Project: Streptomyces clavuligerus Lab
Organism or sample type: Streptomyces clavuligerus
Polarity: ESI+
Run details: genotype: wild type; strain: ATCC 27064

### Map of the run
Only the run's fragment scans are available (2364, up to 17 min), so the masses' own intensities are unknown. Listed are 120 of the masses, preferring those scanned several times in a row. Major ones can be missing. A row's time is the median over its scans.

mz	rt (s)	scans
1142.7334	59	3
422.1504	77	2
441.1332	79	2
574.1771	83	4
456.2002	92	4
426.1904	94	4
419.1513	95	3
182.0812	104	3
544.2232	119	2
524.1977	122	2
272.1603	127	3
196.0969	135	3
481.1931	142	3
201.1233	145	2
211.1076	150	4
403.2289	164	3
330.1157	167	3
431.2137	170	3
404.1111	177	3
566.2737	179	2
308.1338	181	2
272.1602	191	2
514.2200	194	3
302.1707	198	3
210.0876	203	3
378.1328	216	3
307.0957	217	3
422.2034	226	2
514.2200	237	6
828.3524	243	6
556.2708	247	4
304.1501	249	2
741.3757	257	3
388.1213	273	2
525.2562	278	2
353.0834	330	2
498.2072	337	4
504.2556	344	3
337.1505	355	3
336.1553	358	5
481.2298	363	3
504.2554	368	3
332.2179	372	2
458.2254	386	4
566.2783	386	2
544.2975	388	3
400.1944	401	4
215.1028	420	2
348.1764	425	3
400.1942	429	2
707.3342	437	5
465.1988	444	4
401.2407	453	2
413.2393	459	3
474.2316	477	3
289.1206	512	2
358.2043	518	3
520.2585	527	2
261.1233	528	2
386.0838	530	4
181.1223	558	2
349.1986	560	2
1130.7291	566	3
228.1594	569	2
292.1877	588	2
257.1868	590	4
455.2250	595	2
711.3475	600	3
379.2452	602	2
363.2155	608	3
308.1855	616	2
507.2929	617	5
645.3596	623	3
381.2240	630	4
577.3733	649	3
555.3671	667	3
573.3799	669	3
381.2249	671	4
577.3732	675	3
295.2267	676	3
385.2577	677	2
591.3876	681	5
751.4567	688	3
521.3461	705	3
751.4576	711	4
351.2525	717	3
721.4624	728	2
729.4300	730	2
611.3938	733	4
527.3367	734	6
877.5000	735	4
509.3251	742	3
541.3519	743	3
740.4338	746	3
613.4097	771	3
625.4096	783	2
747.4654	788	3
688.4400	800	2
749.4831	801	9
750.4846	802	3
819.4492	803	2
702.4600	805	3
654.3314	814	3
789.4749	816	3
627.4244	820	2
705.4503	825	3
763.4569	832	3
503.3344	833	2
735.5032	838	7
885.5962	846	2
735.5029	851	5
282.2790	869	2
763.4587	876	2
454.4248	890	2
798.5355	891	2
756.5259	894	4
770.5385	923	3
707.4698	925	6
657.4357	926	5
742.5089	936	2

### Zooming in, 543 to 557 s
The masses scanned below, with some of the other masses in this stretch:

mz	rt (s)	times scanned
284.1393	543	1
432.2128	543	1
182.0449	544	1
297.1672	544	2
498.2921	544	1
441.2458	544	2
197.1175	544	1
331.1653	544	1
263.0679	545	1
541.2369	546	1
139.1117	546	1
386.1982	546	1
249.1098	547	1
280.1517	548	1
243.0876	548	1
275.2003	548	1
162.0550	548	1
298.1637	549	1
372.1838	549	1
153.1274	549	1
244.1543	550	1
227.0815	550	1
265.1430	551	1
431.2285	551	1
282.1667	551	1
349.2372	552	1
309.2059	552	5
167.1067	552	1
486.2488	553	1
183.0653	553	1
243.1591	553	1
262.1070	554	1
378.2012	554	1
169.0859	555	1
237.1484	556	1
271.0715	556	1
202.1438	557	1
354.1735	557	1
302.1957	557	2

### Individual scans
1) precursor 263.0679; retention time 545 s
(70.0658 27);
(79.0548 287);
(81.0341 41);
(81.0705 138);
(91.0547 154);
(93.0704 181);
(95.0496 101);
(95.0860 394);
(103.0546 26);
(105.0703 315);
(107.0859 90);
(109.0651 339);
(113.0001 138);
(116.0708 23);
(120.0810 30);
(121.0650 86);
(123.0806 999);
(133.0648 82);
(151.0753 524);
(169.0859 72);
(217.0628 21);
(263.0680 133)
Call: Tentative composition C10H16O6P+.
Peaks:
- 263.0680 C10H16O6P+ (precursor)
- 169.0859 C9H13O3+
- 151.0753 C9H11O2+
- 133.0648 C9H9O+
- 123.0806 C8H11O+
- 121.0650 C8H9O+
- 113.0001 CH6O4P+
- 109.0651 C7H9O+
- 107.0859 C8H11+
- 105.0703 C8H9+
- 95.0860 C7H11+
- 95.0496 C6H7O+
- 93.0704 C7H9+
- 91.0547 C7H7+
- 81.0705 C6H9+
- 81.0341 C5H5O+
- 79.0548 C6H7+
Ranked candidates for C10H15O6P [M+H]+:
- COP1(=O)OCC2COC(=O)C2=C(C(C)C)O1 0.13
- CCCC1=C2C(=O)OCC2COP(=O)(OC)O1 0.03
- not listed 0.84

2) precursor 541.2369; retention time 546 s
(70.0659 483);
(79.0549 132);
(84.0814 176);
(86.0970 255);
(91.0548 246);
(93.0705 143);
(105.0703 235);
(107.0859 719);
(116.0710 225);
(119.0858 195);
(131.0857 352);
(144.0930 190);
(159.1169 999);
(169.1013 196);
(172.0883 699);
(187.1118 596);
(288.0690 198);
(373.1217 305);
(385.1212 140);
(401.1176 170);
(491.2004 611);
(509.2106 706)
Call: Tentative composition C29H37N2O6S+.
Peaks:
- 509.2106 C28H33N2O5S+
- 491.2004 C28H31N2O4S+
- 401.1176 C20H21N2O5S+
- 385.1212 C20H21N2O4S+
- 373.1217 C19H21N2O4S+
- 288.0690 C15H14NO3S+
- 187.1118 C13H15O+
- 172.0883 C12H12O+•
- 169.1013 C13H13+
- 159.1169 C12H15+
- 144.0930 C11H12+•
- 131.0857 C10H11+
- 119.0858 C9H11+
- 116.0710 C5H10NO2+
- 107.0859 C8H11+
- 105.0703 C8H9+
- 93.0705 C7H9+
- 91.0548 C7H7+
- 86.0970 C5H12N+
- 84.0814 C5H10N+
- 79.0549 C6H7+
- 70.0659 C4H8N+

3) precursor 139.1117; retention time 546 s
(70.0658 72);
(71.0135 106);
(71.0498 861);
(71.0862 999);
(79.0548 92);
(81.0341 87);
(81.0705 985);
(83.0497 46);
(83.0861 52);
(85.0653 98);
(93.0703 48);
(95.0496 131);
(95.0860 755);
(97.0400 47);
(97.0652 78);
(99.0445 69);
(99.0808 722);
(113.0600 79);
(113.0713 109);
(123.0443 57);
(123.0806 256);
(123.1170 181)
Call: The ion is C9H15O+.
Peaks:
- 123.0806 C8H11O+
- 99.0808 C6H11O+
- 97.0652 C6H9O+
- 95.0860 C7H11+
- 95.0496 C6H7O+
- 93.0703 C7H9+
- 85.0653 C5H9O+
- 83.0861 C6H11+
- 83.0497 C5H7O+
- 81.0705 C6H9+
- 81.0341 C5H5O+
- 79.0548 C6H7+
- 71.0862 C5H11+
- 71.0498 C4H7O+

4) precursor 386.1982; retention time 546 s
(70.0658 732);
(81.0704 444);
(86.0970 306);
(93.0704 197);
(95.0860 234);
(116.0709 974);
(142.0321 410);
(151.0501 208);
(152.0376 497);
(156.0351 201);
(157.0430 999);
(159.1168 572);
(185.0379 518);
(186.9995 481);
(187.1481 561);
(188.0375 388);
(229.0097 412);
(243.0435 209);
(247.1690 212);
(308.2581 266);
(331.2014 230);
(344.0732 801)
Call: Fragments with one fitting formula: 159.1168 C12H15+, 116.0709 C5H10NO2+, 95.0860 C7H11+, 93.0704 C7H9+, 86.0970 C5H12N+, 81.0704 C6H9+. Formula: undetermined. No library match.

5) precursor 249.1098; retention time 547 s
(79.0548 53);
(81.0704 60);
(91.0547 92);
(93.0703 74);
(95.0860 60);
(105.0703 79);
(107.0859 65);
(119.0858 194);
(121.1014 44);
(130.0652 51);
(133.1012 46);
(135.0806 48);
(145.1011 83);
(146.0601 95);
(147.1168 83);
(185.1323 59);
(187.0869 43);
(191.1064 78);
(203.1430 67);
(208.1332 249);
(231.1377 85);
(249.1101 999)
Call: Tentative composition C12H18NaO4+. This ion alone may not settle the call.
Peaks:
- 249.1101 C12H18NaO4+ (precursor)
- 191.1064 C12H15O2+
- 147.1168 C11H15+
- 145.1011 C11H13+
- 135.0806 C9H11O+
- 133.1012 C10H13+
- 121.1014 C9H13+
- 119.0858 C9H11+
- 107.0859 C8H11+
- 105.0703 C8H9+
- 95.0860 C7H11+
- 93.0703 C7H9+
- 91.0547 C7H7+
- 81.0704 C6H9+
- 79.0548 C6H7+

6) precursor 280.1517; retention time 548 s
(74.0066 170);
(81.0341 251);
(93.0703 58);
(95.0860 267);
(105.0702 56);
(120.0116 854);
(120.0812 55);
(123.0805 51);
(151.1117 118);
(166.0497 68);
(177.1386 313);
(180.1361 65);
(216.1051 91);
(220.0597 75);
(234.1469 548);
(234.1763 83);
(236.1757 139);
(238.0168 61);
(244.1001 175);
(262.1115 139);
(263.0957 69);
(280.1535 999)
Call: Neutral losses: CH2O2 to 234.1469. Fragments with one fitting formula: 151.1117 C10H15O+, 123.0805 C8H11O+, 95.0860 C7H11+, 93.0703 C7H9+. Formula: undetermined. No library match.

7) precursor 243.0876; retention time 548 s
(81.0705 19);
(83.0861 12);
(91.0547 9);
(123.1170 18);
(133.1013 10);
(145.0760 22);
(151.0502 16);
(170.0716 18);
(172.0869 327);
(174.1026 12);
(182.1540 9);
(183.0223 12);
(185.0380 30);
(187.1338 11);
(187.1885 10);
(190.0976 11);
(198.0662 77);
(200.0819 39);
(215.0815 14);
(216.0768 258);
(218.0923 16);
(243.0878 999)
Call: Tentative: lumichrome (C12H10N4O2, [M+H]+), Cc1cc2nc3[nH]c(=O)[nH]c(=O)c3nc2cc1C, or a close isomer. Class: Pteridines and derivatives.
Peaks:
- 243.0878 C12H11N4O2+ (precursor)
- 216.0768 C11H10N3O2+
- 200.0819 C11H10N3O+
- 198.0662 C11H8N3O+
- 172.0869 C10H10N3+
- 170.0716 C10H8N3+
- 145.0760 C9H9N2+

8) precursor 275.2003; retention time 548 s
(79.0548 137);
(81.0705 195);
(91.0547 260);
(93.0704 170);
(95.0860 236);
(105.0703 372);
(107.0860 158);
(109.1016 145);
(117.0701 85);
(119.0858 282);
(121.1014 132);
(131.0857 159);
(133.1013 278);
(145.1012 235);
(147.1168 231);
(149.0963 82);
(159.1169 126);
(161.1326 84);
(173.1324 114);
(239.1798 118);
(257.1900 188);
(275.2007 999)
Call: The ion is C18H27O2+. Likely class: Fatty Acyls.
Peaks:
- 275.2007 C18H27O2+ (precursor)
- 257.1900 C18H25O+
- 239.1798 C18H23+
- 173.1324 C13H17+
- 161.1326 C12H17+
- 159.1169 C12H15+
- 149.0963 C10H13O+
- 147.1168 C11H15+
- 145.1012 C11H13+
- 133.1013 C10H13+
- 131.0857 C10H11+
- 121.1014 C9H13+
- 119.0858 C9H11+
- 117.0701 C9H9+
- 109.1016 C8H13+
- 107.0860 C8H11+
- 105.0703 C8H9+
- 95.0860 C7H11+
- 93.0704 C7H9+
- 91.0547 C7H7+
- 81.0705 C6H9+
- 79.0548 C6H7+

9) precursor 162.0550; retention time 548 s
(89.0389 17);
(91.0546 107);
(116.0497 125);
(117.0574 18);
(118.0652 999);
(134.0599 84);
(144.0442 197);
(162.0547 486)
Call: Indole-3-carboxylic acid, C9H7NO2, [M+H]+, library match (level 2). SMILES c1[nH]c2ccccc2c1C(=O)O. (Organoheterocyclic compounds > Indoles and derivatives).
Peaks:
- 162.0547 C9H8NO2+ (precursor)
- 144.0442 C9H6NO+
- 134.0599 C8H8NO+
- 118.0652 C8H8N+
- 116.0497 C8H6N+
- 91.0546 C7H7+
- 89.0389 C7H5+

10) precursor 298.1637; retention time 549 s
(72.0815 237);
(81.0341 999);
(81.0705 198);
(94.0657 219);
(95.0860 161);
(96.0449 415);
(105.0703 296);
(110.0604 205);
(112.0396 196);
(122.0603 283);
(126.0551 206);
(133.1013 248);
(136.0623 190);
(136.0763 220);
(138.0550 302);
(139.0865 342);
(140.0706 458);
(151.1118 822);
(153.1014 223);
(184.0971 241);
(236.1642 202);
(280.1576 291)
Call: Fragments with one fitting formula: 151.1118 C10H15O+, 140.0706 C7H10NO2+, 139.0865 C7H11N2O+, 138.0550 C7H8NO2+, 136.0763 C8H10NO+, 136.0623 C5H6N5+, 133.1013 C10H13+, 126.0551 C6H8NO2+, 122.0603 C7H8NO+, 112.0396 C5H6NO2+, 110.0604 C6H8NO+, 105.0703 C8H9+, 96.0449 C5H6NO+, 95.0860 C7H11+, 94.0657 C6H8N+, 81.0705 C6H9+. Formula: undetermined. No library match.

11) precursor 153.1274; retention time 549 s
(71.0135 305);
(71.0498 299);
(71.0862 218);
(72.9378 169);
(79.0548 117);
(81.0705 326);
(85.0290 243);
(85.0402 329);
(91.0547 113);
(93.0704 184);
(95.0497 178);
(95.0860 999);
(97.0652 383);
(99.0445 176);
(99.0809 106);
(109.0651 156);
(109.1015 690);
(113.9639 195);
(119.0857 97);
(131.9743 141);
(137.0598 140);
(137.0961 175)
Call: The ion is C10H17O+.
Peaks:
- 137.0961 C9H13O+
- 119.0857 C9H11+
- 109.1015 C8H13+
- 109.0651 C7H9O+
- 99.0809 C6H11O+
- 97.0652 C6H9O+
- 95.0860 C7H11+
- 95.0497 C6H7O+
- 93.0704 C7H9+
- 91.0547 C7H7+
- 81.0705 C6H9+
- 79.0548 C6H7+
- 71.0862 C5H11+
- 71.0498 C4H7O+

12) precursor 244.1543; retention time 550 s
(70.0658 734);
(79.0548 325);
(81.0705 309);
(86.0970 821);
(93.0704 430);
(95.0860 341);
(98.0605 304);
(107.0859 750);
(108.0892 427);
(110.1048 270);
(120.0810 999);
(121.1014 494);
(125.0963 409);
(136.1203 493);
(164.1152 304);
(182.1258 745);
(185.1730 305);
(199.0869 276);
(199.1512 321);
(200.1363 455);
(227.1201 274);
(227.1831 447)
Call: Tentative composition C12H22NO4+.
Peaks:
- 125.0963 C8H13O+
- 121.1014 C9H13+
- 107.0859 C8H11+
- 95.0860 C7H11+
- 93.0704 C7H9+
- 81.0705 C6H9+
- 79.0548 C6H7+

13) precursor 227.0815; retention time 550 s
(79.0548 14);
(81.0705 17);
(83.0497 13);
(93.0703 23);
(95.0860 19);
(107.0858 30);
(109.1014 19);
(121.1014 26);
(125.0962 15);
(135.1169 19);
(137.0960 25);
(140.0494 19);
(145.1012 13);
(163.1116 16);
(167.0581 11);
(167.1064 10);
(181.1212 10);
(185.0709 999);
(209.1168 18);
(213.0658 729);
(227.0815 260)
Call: Tentatively methyl 9H-pyrido[3,4-b]indole-3-carboxylate, COC(=O)c1cc2c(cn1)[nH]c1ccccc12 (C13H10N2O2, [M+H]+).
Peaks:
- 227.0815 C13H11N2O2+ (precursor)
- 213.0658 C12H9N2O2+
- 185.0709 C11H9N2O+
Ranked candidates for C13H10N2O2 [M+H]+:
- methyl 9H-pyrido[3,4-b]indole-3-carboxylate, COC(=O)c1cc2c(cn1)[nH]c1ccccc12 0.62
- COC(=O)c1nccc2c1[nH]c1ccccc12 0.12
- not listed 0.26

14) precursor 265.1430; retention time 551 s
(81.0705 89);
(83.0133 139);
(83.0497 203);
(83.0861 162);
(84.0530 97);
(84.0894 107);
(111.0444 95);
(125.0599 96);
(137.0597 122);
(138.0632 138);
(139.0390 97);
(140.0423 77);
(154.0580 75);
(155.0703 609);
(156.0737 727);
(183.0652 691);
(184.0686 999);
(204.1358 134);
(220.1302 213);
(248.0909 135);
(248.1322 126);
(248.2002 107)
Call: Fragments with one fitting formula: 155.0703 C8H11O3+, 139.0390 C7H7O3+, 125.0599 C7H9O2+, 111.0444 C6H7O2+, 83.0861 C6H11+, 83.0497 C5H7O+, 83.0133 C4H3O2+. Formula: undetermined. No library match.

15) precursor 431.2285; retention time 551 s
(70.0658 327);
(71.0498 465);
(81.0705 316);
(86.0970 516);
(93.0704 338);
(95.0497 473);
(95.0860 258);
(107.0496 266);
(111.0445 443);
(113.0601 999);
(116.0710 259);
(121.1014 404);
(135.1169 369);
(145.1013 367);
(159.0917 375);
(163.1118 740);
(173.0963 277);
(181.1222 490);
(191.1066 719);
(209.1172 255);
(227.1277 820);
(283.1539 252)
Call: Fragments with one fitting formula: 163.1118 C11H15O+, 159.0917 C10H11N2+, 145.1013 C11H13+, 135.1169 C10H15+, 121.1014 C9H13+, 116.0710 C5H10NO2+, 113.0601 C6H9O2+, 111.0445 C6H7O2+, 107.0496 C7H7O+, 95.0860 C7H11+, 95.0497 C6H7O+, 93.0704 C7H9+. Candidate ion formulas, none certain: C22H31N4O5+, score 0.35. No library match.

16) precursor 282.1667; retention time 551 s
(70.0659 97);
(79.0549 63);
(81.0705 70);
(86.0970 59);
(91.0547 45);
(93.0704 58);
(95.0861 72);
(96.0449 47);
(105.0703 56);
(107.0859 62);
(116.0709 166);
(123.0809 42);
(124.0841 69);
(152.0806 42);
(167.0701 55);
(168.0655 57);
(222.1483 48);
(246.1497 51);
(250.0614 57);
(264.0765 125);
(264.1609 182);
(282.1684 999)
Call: Fragments with one fitting formula: 116.0709 C5H10NO2+, 95.0861 C7H11+, 86.0970 C5H12N+. Formula: undetermined. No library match.

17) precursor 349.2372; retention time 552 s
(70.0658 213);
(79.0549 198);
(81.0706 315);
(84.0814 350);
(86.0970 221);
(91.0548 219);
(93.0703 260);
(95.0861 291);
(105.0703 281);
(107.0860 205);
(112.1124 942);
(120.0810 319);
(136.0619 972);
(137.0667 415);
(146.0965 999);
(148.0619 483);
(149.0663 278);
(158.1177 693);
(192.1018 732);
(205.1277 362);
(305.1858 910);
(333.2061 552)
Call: Fragments with one fitting formula: 158.1177 C8H16NO2+, 148.0619 C6H6N5+, 146.0965 C10H12N+, 136.0619 C5H6N5+, 120.0810 C8H10N+, 112.1124 C7H14N+, 107.0860 C8H11+, 105.0703 C8H9+, 95.0861 C7H11+, 93.0703 C7H9+, 91.0548 C7H7+. Formula: undetermined. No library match.

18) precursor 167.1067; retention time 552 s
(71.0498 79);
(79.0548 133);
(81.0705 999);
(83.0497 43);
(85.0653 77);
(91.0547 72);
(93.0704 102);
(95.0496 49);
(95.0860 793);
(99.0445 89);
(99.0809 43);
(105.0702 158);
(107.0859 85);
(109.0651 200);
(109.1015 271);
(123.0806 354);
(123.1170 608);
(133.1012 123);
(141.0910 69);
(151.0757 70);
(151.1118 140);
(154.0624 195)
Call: The ion is C10H15O2+.
Peaks:
- 151.0757 C9H11O2+
- 141.0910 C8H13O2+
- 123.1170 C9H15+
- 123.0806 C8H11O+
- 109.1015 C8H13+
- 109.0651 C7H9O+
- 107.0859 C8H11+
- 105.0702 C8H9+
- 99.0809 C6H11O+
- 99.0445 C5H7O2+
- 95.0860 C7H11+
- 95.0496 C6H7O+
- 93.0704 C7H9+
- 91.0547 C7H7+
- 85.0653 C5H9O+
- 83.0497 C5H7O+
- 81.0705 C6H9+
- 79.0548 C6H7+
- 71.0498 C4H7O+

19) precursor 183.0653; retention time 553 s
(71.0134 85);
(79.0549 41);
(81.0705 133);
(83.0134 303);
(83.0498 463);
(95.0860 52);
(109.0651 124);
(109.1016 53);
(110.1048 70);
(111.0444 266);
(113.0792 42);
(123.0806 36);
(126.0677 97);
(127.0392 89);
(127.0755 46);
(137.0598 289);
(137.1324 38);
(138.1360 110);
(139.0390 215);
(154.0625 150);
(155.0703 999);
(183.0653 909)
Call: C9H11O4+; most likely C9H10O4 as [M+H]+. No structure assigned.
Peaks:
- 183.0653 C9H11O4+ (precursor)
- 155.0703 C8H11O3+
- 154.0625 C8H10O3+•
- 139.0390 C7H7O3+
- 137.0598 C8H9O2+
- 127.0755 C7H11O2+
- 127.0392 C6H7O3+
- 111.0444 C6H7O2+
- 109.0651 C7H9O+
- 95.0860 C7H11+
- 83.0498 C5H7O+
- 83.0134 C4H3O2+
- 81.0705 C6H9+
- 79.0549 C6H7+
- 71.0134 C3H3O2+

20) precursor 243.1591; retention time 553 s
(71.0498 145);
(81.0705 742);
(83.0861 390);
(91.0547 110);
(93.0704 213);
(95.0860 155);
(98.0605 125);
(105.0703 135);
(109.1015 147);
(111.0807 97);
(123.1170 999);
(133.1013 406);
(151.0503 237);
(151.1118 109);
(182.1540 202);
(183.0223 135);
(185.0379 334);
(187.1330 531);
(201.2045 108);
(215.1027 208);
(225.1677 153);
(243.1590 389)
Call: C13H23O4+; most likely C13H22O4 as [M+H]+. No structure assigned.
Peaks:
- 243.1590 C13H23O4+ (precursor)
- 187.1330 C10H19O3+
- 151.1118 C10H15O+
- 133.1013 C10H13+
- 123.1170 C9H15+
- 111.0807 C7H11O+
- 109.1015 C8H13+
- 105.0703 C8H9+
- 95.0860 C7H11+
- 93.0704 C7H9+
- 91.0547 C7H7+
- 83.0861 C6H11+
- 81.0705 C6H9+
- 71.0498 C4H7O+

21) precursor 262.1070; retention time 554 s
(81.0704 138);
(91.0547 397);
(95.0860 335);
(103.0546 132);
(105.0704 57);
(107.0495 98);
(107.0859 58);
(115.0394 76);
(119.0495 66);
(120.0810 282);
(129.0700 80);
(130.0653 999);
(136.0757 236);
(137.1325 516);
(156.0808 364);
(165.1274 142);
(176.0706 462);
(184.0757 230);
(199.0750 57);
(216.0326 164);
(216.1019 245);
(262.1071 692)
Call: C14H16NO4+; most likely C14H15NO4 as [M+H]+. No structure assigned.
Peaks:
- 262.1071 C14H16NO4+ (precursor)
- 216.1019 C13H14NO2+
- 199.0750 C13H11O2+
- 184.0757 C12H10NO+
- 176.0706 C10H10NO2+
- 156.0808 C11H10N+
- 136.0757 C8H10NO+
- 130.0653 C9H8N+
- 129.0700 C10H9+
- 120.0810 C8H10N+
- 119.0495 C8H7O+
- 115.0394 C5H7O3+
- 107.0859 C8H11+
- 107.0495 C7H7O+
- 105.0704 C8H9+
- 103.0546 C8H7+
- 95.0860 C7H11+
- 91.0547 C7H7+
- 81.0704 C6H9+

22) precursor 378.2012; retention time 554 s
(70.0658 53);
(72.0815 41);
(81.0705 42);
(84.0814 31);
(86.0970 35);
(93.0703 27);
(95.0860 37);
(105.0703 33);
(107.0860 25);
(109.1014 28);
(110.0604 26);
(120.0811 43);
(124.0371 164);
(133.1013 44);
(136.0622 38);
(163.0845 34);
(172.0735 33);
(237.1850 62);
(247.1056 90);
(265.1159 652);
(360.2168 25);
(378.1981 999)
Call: Fragments with one fitting formula: 136.0622 C5H6N5+, 133.1013 C10H13+, 120.0811 C8H10N+, 105.0703 C8H9+, 95.0860 C7H11+, 86.0970 C5H12N+. Formula: undetermined. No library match.

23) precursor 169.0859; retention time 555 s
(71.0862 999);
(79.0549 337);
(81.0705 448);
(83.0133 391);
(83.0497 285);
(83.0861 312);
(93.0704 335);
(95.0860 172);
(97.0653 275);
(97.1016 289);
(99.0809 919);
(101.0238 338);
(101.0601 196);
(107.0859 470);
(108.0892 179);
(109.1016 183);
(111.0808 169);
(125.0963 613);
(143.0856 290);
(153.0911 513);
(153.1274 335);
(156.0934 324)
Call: C9H13O3+; most likely C9H12O3 as [M+H]+. No structure assigned.
Peaks:
- 125.0963 C8H13O+
- 111.0808 C7H11O+
- 107.0859 C8H11+
- 101.0601 C5H9O2+
- 101.0238 C4H5O3+
- 99.0809 C6H11O+
- 97.1016 C7H13+
- 97.0653 C6H9O+
- 95.0860 C7H11+
- 93.0704 C7H9+
- 83.0861 C6H11+
- 83.0497 C5H7O+
- 83.0133 C4H3O2+
- 81.0705 C6H9+
- 79.0549 C6H7+
- 71.0862 C5H11+

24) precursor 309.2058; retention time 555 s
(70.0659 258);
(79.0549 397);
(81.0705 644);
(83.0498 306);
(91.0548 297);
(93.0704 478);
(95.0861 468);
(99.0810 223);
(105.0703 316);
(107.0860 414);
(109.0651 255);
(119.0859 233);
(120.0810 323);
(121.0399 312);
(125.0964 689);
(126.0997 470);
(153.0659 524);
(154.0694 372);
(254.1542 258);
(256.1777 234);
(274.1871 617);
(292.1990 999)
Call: Fragments with one fitting formula: 125.0964 C8H13O+, 120.0810 C8H10N+, 119.0859 C9H11+, 109.0651 C7H9O+, 107.0860 C8H11+, 105.0703 C8H9+, 99.0810 C6H11O+, 95.0861 C7H11+, 93.0704 C7H9+. Formula: undetermined. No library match.

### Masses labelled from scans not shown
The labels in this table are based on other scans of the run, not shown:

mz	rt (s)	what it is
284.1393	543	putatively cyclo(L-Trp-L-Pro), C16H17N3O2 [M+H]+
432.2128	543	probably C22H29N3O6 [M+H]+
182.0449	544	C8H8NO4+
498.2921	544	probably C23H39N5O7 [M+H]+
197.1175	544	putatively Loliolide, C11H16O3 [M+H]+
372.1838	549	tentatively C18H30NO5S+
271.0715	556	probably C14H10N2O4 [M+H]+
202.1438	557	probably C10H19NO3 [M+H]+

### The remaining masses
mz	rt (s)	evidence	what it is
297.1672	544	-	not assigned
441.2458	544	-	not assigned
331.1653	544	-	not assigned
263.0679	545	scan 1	tentatively C10H16O6P+
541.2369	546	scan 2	tentatively C29H37N2O6S+
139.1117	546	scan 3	C9H15O+
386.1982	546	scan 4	not assigned
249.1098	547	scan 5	tentatively C12H18NaO4+
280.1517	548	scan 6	not assigned
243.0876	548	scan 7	tentatively lumichrome or an isomer, C12H10N4O2 [M+H]+
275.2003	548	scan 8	C18H27O2+
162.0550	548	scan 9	putatively Indole-3-carboxylic acid, C9H7NO2 [M+H]+
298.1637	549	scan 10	not assigned
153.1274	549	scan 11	C10H17O+
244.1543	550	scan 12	tentatively C12H22NO4+
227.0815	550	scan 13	tentatively methyl 9H-pyrido[3,4-b]indole-3-carboxylate, C13H10N2O2 [M+H]+
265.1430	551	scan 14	not assigned
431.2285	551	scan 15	not assigned
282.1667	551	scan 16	not assigned
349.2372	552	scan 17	not assigned
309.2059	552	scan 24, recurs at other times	not assigned (perhaps background, or a peak's tail)
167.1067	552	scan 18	C10H15O2+
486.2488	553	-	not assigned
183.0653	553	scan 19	probably C9H10O4 [M+H]+
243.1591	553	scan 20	probably C13H22O4 [M+H]+
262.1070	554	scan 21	probably C14H15NO4 [M+H]+
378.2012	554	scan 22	not assigned
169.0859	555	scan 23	probably C9H12O3 [M+H]+
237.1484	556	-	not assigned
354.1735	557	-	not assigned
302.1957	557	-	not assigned